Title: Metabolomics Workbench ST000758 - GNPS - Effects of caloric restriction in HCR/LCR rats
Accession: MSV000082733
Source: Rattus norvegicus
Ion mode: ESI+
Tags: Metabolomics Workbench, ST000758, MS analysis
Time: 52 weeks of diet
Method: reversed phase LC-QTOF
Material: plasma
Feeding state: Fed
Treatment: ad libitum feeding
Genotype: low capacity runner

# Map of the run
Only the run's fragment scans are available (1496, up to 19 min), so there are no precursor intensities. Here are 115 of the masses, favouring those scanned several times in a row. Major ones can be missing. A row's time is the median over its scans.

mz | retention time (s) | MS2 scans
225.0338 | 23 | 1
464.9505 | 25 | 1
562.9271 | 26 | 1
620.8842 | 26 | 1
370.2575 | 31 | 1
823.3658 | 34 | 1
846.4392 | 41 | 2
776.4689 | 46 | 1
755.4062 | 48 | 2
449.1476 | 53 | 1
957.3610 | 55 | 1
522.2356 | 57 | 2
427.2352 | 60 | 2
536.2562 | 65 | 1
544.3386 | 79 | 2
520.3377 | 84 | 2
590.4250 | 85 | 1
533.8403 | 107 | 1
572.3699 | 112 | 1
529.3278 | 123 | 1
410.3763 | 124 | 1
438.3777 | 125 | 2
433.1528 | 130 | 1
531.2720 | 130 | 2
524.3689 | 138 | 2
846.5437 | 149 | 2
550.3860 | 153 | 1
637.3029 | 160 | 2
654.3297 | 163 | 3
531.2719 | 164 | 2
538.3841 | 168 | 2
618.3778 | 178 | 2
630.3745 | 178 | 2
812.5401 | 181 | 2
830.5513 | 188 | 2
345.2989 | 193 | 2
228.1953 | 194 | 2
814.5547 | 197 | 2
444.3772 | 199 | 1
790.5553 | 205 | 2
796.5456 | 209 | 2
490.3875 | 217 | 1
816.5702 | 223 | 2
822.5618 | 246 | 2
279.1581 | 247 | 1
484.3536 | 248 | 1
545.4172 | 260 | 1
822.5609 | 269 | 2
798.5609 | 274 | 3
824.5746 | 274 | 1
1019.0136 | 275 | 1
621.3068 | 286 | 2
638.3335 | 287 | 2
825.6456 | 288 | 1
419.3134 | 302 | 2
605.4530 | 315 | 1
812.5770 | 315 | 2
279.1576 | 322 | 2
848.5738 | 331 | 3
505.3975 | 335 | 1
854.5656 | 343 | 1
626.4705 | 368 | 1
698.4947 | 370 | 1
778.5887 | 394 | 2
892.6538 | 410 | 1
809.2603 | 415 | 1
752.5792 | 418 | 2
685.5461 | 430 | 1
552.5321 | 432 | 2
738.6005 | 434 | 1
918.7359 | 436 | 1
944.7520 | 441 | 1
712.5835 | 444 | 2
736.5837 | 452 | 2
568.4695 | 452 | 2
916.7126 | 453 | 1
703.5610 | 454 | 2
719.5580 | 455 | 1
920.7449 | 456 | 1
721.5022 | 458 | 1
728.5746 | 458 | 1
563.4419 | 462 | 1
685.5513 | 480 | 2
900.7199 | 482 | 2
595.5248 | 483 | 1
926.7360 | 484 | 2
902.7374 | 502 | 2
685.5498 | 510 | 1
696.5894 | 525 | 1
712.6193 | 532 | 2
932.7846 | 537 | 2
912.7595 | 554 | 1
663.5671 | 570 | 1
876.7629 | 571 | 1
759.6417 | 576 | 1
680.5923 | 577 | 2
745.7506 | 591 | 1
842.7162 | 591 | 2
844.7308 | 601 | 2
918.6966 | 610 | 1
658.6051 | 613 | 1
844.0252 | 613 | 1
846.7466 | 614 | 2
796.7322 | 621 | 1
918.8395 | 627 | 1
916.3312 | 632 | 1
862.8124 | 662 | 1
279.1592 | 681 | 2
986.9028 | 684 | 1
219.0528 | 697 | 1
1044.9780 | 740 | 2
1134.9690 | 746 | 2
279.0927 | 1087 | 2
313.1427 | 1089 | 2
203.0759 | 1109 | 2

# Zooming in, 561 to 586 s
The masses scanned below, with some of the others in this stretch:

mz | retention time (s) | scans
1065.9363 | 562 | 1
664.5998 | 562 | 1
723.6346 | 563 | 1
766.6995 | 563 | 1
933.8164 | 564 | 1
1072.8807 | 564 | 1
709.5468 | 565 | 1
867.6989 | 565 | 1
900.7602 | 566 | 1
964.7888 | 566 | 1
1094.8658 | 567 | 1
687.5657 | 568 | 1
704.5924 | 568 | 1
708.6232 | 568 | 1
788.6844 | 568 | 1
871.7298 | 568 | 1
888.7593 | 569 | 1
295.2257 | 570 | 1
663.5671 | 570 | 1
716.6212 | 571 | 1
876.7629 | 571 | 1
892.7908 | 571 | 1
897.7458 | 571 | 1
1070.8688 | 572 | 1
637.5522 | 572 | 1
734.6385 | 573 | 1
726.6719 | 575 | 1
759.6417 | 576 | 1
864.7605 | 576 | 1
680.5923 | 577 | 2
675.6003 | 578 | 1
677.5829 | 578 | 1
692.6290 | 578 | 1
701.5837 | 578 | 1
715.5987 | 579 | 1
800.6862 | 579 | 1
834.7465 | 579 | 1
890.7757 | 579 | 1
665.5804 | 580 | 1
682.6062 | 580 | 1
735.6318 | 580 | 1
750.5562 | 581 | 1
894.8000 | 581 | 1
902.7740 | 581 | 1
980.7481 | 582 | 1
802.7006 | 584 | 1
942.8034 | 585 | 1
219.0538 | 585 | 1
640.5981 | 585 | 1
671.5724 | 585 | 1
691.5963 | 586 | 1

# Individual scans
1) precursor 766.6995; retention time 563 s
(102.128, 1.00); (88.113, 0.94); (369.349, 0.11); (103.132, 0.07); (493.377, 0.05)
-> Fragments with one fitting formula: 102.128 C6H16N+, 88.113 C5H14N+. Formula: undetermined. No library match.

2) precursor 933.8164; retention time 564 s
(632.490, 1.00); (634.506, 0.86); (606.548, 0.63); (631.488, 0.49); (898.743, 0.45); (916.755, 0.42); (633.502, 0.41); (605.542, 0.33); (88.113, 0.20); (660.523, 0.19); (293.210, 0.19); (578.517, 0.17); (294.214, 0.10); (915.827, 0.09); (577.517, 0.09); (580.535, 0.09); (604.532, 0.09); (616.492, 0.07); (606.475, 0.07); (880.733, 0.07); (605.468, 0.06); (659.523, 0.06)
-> Tentative composition C57H109N2O7+. This ion alone may not settle the call. Estimated probability 0.81.
Peaks: 634.506 C38H68NO6+; 606.548 C38H72NO4+; 606.475 C36H64NO6+; 605.542 C34H73N2O6+; 604.532 C38H70NO4+; 578.517 C36H68NO4+; 293.210 C18H29O3+; 88.113 C5H14N+

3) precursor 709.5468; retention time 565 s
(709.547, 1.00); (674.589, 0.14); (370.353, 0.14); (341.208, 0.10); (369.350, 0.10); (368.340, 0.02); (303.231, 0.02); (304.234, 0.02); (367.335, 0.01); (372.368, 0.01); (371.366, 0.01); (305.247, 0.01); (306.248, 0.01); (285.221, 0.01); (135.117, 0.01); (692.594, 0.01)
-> The ion is C47H74NaO3+. This ion alone may not settle the call.

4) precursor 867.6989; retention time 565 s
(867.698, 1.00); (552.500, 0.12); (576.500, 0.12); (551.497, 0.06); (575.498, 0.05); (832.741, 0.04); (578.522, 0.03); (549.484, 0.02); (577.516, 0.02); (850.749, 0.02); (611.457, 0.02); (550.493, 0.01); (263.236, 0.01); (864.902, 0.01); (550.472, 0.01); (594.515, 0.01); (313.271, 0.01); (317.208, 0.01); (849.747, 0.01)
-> The ion is C53H96NaO7+. Estimated probability 0.95. Class: Glycerolipids. This ion alone may not settle the call.
Peaks: 867.698 C53H96NaO7+ precursor; 575.498 C35H68NaO4+; 551.497 C33H68NaO4+; 317.208 C18H30NaO3+

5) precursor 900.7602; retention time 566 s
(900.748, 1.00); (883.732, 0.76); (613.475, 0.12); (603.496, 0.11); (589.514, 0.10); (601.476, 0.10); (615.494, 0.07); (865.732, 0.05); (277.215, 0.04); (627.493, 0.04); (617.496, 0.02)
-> Tentative composition C54H103NNaO7+. This ion alone may not settle the call. Estimated probability 0.78.
Peaks: 883.732 C54H100NaO7+ (loss of NH3); 627.493 C38H68NaO5+; 615.494 C37H68NaO5+; 601.476 C36H66NaO5+

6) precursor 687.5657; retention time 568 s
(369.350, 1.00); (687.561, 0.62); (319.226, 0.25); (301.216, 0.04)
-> Ranked ion formulas (unconfirmed): C40H80O6P+, score 0.60; C47H75O3+, score 0.31. Top candidate: [M+H]+ of C40H79O6P. Under C40H80O6P+: peaks explained: 369.350 C27H45+, 319.226 C20H31O3+, 301.216 C20H29O2+. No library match.

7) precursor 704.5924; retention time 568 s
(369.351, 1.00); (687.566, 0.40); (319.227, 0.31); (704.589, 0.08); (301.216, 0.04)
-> Probably CE 20:5;O, C47H74O3, as [M+NH4]+. Estimated probability 0.88.
Peaks: 687.566 C47H75O3+ (loss of NH3); 369.351 C27H45+; 319.227 C20H31O3+; 301.216 C20H29O2+

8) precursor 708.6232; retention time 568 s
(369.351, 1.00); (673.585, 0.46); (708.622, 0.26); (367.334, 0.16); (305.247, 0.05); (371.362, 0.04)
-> Likely formula C47H78O3 ([M+NH4]+, ion C47H82NO3+). Estimated probability 0.99. Class: Steroids and steroid derivatives.
Peaks: 708.622 C47H82NO3+ precursor; 369.351 C27H45+; 367.334 C27H43+; 305.247 C20H33O2+

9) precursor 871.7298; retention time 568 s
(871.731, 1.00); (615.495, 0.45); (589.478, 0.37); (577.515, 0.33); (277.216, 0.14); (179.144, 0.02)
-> Tentative composition C55H99O7+.
Peaks: 871.731 C55H99O7+ precursor; 615.495 C39H67O5+; 589.478 C37H65O5+; 577.515 C37H69O4+; 277.216 C18H29O2+

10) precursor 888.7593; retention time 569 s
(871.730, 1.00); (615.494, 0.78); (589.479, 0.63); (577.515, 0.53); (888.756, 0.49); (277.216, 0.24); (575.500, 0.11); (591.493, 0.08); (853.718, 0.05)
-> The ion is C55H102NO7+. Estimated probability 1.00. Class: Glycerolipids.
Peaks: 888.756 C55H102NO7+ precursor; 615.494 C39H67O5+; 589.479 C37H65O5+; 577.515 C37H69O4+; 575.500 C37H67O4+; 277.216 C18H29O2+

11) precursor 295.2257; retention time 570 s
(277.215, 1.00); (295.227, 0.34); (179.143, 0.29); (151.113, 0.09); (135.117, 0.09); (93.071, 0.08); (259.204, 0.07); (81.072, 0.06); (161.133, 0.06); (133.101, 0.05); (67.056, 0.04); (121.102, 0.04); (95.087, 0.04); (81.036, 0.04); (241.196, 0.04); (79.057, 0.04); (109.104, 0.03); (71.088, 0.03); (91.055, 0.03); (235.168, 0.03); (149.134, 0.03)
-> The ion is C18H31O3+. Estimated probability 1.00.
Peaks: 295.227 C18H31O3+ precursor; 277.215 C18H29O2+ (loss of H2O); 259.204 C18H27O+ (loss of 2 H2O); 179.143 C12H19O+ (loss of C6H12O2); 161.133 C12H17+ (loss of C6H14O3); 151.113 C10H15O+ (loss of C8H16O2); 135.117 C10H15+ (loss of C8H16O3); 133.101 C10H13+ (loss of C8H18O3); 121.102 C9H13+ (loss of C9H18O3); 93.071 C7H9+

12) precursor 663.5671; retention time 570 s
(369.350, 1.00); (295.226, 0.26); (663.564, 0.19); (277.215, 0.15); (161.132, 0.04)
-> Likely formula C45H74O3 ([M+H]+, ion C45H75O3+). Estimated probability 1.00. Class: Steroids and steroid derivatives.
Ranked candidates for C45H74O3 [M+H]+: CCCCCc1oc(CCCCCCC(=O)OC2CCC3(C)C(=CCC4C3CCC3(C)C(C(C)CCCC(C)C)CCC43)C2)c(C)c1C: 0.14; none of these: 0.86
Peaks: 663.564 C45H75O3+ precursor; 369.350 C27H45+; 295.226 C18H31O3+; 277.215 C18H29O2+

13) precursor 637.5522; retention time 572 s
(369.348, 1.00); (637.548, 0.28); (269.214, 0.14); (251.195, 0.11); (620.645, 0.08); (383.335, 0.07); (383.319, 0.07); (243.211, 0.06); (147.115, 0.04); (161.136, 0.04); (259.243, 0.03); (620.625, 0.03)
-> Tentative composition C43H73O3+. This ion alone may not settle the call. Much of the strong signal is not assigned to this ion.

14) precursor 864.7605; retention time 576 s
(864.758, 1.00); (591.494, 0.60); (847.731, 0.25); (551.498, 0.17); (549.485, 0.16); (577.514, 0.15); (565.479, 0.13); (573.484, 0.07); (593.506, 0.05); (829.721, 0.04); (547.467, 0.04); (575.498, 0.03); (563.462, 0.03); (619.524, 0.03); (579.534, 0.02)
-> Tentative composition C53H102NO7+.
Peaks: 864.758 C53H102NO7+ precursor; 591.494 C37H67O5+; 577.514 C37H69O4+; 565.479 C35H65O5+; 549.485 C35H65O4+

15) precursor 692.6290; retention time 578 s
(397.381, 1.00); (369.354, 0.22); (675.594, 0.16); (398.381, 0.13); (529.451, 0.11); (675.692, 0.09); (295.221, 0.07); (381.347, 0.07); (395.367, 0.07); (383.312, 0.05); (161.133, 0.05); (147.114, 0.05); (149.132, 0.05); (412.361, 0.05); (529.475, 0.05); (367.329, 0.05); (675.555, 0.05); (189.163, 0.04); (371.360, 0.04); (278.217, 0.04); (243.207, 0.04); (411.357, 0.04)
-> Likely formula C47H78O2 ([M+NH4]+, ion C47H82NO2+). Estimated probability 0.93. Class: Steroids and steroid derivatives.
Ranked candidates for C47H78O2 [M+NH4]+: CCCCCC=CCC=CCC=CCCCCC(=O)OC1CCC2(C)C(=CCC3C2CCC2(C)C(C(C)CCC(CC)C(C)C)CCC32)C1: 0.49; CCC=CCC=CCC=CCCCCCCCCC(=O)OC1CCC2(C)C(=CCC3C2CCC2(C)C(C(C)CCC(C)C(C)C)CCC32)C1: 0.04; none of these: 0.47
Peaks: 412.361 C28H46NO+; 398.381 C28H48N+; 397.381 C29H49+; 395.367 C29H47+; 369.354 C27H45+; 189.163 C14H21+; 161.133 C12H17+; 149.132 C11H17+

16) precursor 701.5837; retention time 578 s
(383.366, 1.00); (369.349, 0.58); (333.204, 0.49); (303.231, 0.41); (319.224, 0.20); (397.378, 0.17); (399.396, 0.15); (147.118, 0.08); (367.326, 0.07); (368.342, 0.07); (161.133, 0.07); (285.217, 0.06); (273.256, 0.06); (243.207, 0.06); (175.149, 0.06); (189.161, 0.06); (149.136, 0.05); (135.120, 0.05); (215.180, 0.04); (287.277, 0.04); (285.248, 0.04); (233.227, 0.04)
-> Fragments with one fitting formula: 161.133 C12H17+, 147.118 C11H15+. Formula: undetermined. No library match.

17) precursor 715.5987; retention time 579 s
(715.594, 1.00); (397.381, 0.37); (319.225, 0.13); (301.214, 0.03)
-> Likely formula C47H80O3 ([M+Na]+, ion C47H80NaO3+). Estimated probability 0.86. Class: Steroids and steroid derivatives. This ion alone may not settle the call.

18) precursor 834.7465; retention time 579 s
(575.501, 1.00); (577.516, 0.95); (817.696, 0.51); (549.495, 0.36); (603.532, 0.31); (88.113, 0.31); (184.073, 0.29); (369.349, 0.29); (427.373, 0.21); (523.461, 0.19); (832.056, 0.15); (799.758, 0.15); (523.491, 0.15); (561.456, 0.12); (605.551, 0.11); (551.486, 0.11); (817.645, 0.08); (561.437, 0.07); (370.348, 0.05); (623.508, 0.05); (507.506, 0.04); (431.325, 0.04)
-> The ion is C52H100NO6+. Estimated probability 0.99. Class: Glycerolipids.
Peaks: 605.551 C39H73O4+; 603.532 C39H71O4+; 577.516 C37H69O4+; 575.501 C37H67O4+; 370.348 C26H44N+; 369.349 C27H45+

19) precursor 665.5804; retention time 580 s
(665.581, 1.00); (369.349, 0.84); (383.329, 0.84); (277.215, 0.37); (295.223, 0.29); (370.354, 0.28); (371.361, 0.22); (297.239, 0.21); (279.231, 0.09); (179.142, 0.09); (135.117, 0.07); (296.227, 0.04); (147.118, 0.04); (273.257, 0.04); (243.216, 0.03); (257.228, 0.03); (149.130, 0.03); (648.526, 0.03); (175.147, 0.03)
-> Probably CE 18:2;O, C45H76O3, as [M+H]+. Estimated probability 0.73.
Peaks: 665.581 C45H77O3+ precursor; 383.329 C27H43O+; 369.349 C27H45+; 279.231 C18H31O2+; 277.215 C18H29O2+; 273.257 C20H33+; 179.142 C12H19O+; 135.117 C10H15+

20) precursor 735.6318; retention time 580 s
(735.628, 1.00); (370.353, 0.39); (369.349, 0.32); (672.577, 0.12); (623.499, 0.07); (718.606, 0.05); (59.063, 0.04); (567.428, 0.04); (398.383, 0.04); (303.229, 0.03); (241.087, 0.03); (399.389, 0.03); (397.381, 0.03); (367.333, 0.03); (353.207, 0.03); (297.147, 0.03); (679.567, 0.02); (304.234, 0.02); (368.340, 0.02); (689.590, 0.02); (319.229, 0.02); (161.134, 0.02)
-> Mass differences fit NH3 to 718.606. Ranked ion formulas (unconfirmed): C43H83N4O5+, score 0.15. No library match.

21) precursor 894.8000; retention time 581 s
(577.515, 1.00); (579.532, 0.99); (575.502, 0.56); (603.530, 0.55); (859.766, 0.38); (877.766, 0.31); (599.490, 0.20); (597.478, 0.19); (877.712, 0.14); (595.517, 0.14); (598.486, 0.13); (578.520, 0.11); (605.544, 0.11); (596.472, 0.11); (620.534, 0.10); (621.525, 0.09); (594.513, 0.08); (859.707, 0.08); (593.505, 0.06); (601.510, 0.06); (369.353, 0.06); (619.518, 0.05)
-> Tentative composition C55H108NO7+.

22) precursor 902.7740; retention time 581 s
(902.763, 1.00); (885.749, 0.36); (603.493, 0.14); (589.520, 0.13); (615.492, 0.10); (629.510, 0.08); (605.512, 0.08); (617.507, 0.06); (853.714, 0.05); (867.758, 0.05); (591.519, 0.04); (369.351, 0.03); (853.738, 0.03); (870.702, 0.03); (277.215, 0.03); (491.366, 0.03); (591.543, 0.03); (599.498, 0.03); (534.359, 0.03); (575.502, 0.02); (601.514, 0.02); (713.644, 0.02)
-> Tentative composition C56H104NO7+.
Peaks: 885.749 C56H101O7+ (loss of NH3); 713.644 C47H85O4+ (loss of C9H19NO3); 629.510 C40H69O5+; 605.512 C38H69O5+; 601.514 C39H69O4+; 599.498 C39H67O4+; 591.519 C34H71O7+; 589.520 C38H69O4+; 575.502 C37H67O4+; 491.366 C37H47+; 369.351 C27H45+; 277.215 C18H29O2+

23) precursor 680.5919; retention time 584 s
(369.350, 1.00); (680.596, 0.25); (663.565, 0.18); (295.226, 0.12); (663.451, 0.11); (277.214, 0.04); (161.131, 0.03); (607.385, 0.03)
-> Likely formula C45H74O3 ([M+NH4]+, ion C45H78NO3+). Estimated probability 0.99. Class: Steroids and steroid derivatives.
Ranked candidates for C45H74O3 [M+NH4]+: CCCCCc1oc(CCCCCCC(=O)OC2CCC3(C)C(=CCC4C3CCC3(C)C(C(C)CCCC(C)C)CCC43)C2)c(C)c1C: 0.14; CCCc1oc(CCCCCCCCC(=O)OC2CCC3(C)C(=CCC4C3CCC3(C)C(C(C)CCCC(C)C)CCC43)C2)c(C)c1C: 0.10; none of these: 0.76
Peaks: 680.596 C45H78NO3+ precursor; 369.350 C27H45+; 295.226 C18H31O3+

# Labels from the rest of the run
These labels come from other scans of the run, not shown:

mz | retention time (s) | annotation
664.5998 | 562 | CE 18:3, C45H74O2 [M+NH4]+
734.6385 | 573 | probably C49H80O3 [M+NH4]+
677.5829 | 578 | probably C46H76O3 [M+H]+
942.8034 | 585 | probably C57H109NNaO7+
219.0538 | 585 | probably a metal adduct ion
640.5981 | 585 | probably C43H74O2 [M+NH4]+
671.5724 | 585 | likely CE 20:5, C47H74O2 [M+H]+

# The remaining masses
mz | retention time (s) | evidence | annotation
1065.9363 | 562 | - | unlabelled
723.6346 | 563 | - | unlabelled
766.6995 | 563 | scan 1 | unlabelled
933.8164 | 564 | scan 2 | tentatively C57H109N2O7+
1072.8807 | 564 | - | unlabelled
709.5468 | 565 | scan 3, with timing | probably [M+Na]+ of the molecule that gives 704.5924 (likely CE 20:5;O)
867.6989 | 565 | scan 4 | probably C53H96NaO7+
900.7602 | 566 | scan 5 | tentatively C54H103NNaO7+
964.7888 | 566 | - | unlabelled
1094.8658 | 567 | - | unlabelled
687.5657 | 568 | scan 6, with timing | probably [M+H]+ of the molecule that gives 704.5924 (likely CE 20:5;O)
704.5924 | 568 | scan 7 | likely CE 20:5;O, C47H74O3 [M+NH4]+
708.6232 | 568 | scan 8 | probably C47H78O3 [M+NH4]+
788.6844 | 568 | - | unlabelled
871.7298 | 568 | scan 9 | tentatively C55H99O7+
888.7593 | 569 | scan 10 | C55H102NO7+
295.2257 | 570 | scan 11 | C18H31O3+
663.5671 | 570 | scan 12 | probably C45H74O3 [M+H]+
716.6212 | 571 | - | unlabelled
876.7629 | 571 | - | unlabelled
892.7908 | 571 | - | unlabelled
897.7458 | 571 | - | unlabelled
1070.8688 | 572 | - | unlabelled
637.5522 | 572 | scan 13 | tentatively C43H73O3+ (the spectrum may be mixed)
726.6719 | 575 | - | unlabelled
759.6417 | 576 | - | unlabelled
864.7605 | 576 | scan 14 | tentatively C53H102NO7+
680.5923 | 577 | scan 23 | probably C45H74O3 [M+NH4]+
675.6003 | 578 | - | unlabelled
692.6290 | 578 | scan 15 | probably C47H78O2 [M+NH4]+
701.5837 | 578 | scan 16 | unlabelled
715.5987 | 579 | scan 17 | probably C47H80O3 [M+Na]+
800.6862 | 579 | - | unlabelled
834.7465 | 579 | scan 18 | C52H100NO6+
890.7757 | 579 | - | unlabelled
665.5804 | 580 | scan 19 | likely CE 18:2;O, C45H76O3 [M+H]+
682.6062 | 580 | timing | probably [M+NH4]+ of the molecule that gives 665.5804 (likely CE 18:2;O)
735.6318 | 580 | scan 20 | unlabelled
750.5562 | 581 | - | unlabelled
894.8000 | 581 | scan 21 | tentatively C55H108NO7+
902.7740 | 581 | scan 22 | tentatively C56H104NO7+
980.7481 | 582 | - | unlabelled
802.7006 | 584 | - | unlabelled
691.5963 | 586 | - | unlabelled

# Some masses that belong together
- At 568 s, 3 masses probably come from one molecule, likely CE 20:5;O (C47H74O3): 704.5924 [M+NH4]+, 687.5657 [M+H]+ and 709.5468 [M+Na]+.
- At 580 s, 2 masses probably come from one molecule, likely CE 18:2;O (C45H76O3): 665.5804 [M+H]+ and 682.6062 [M+NH4]+.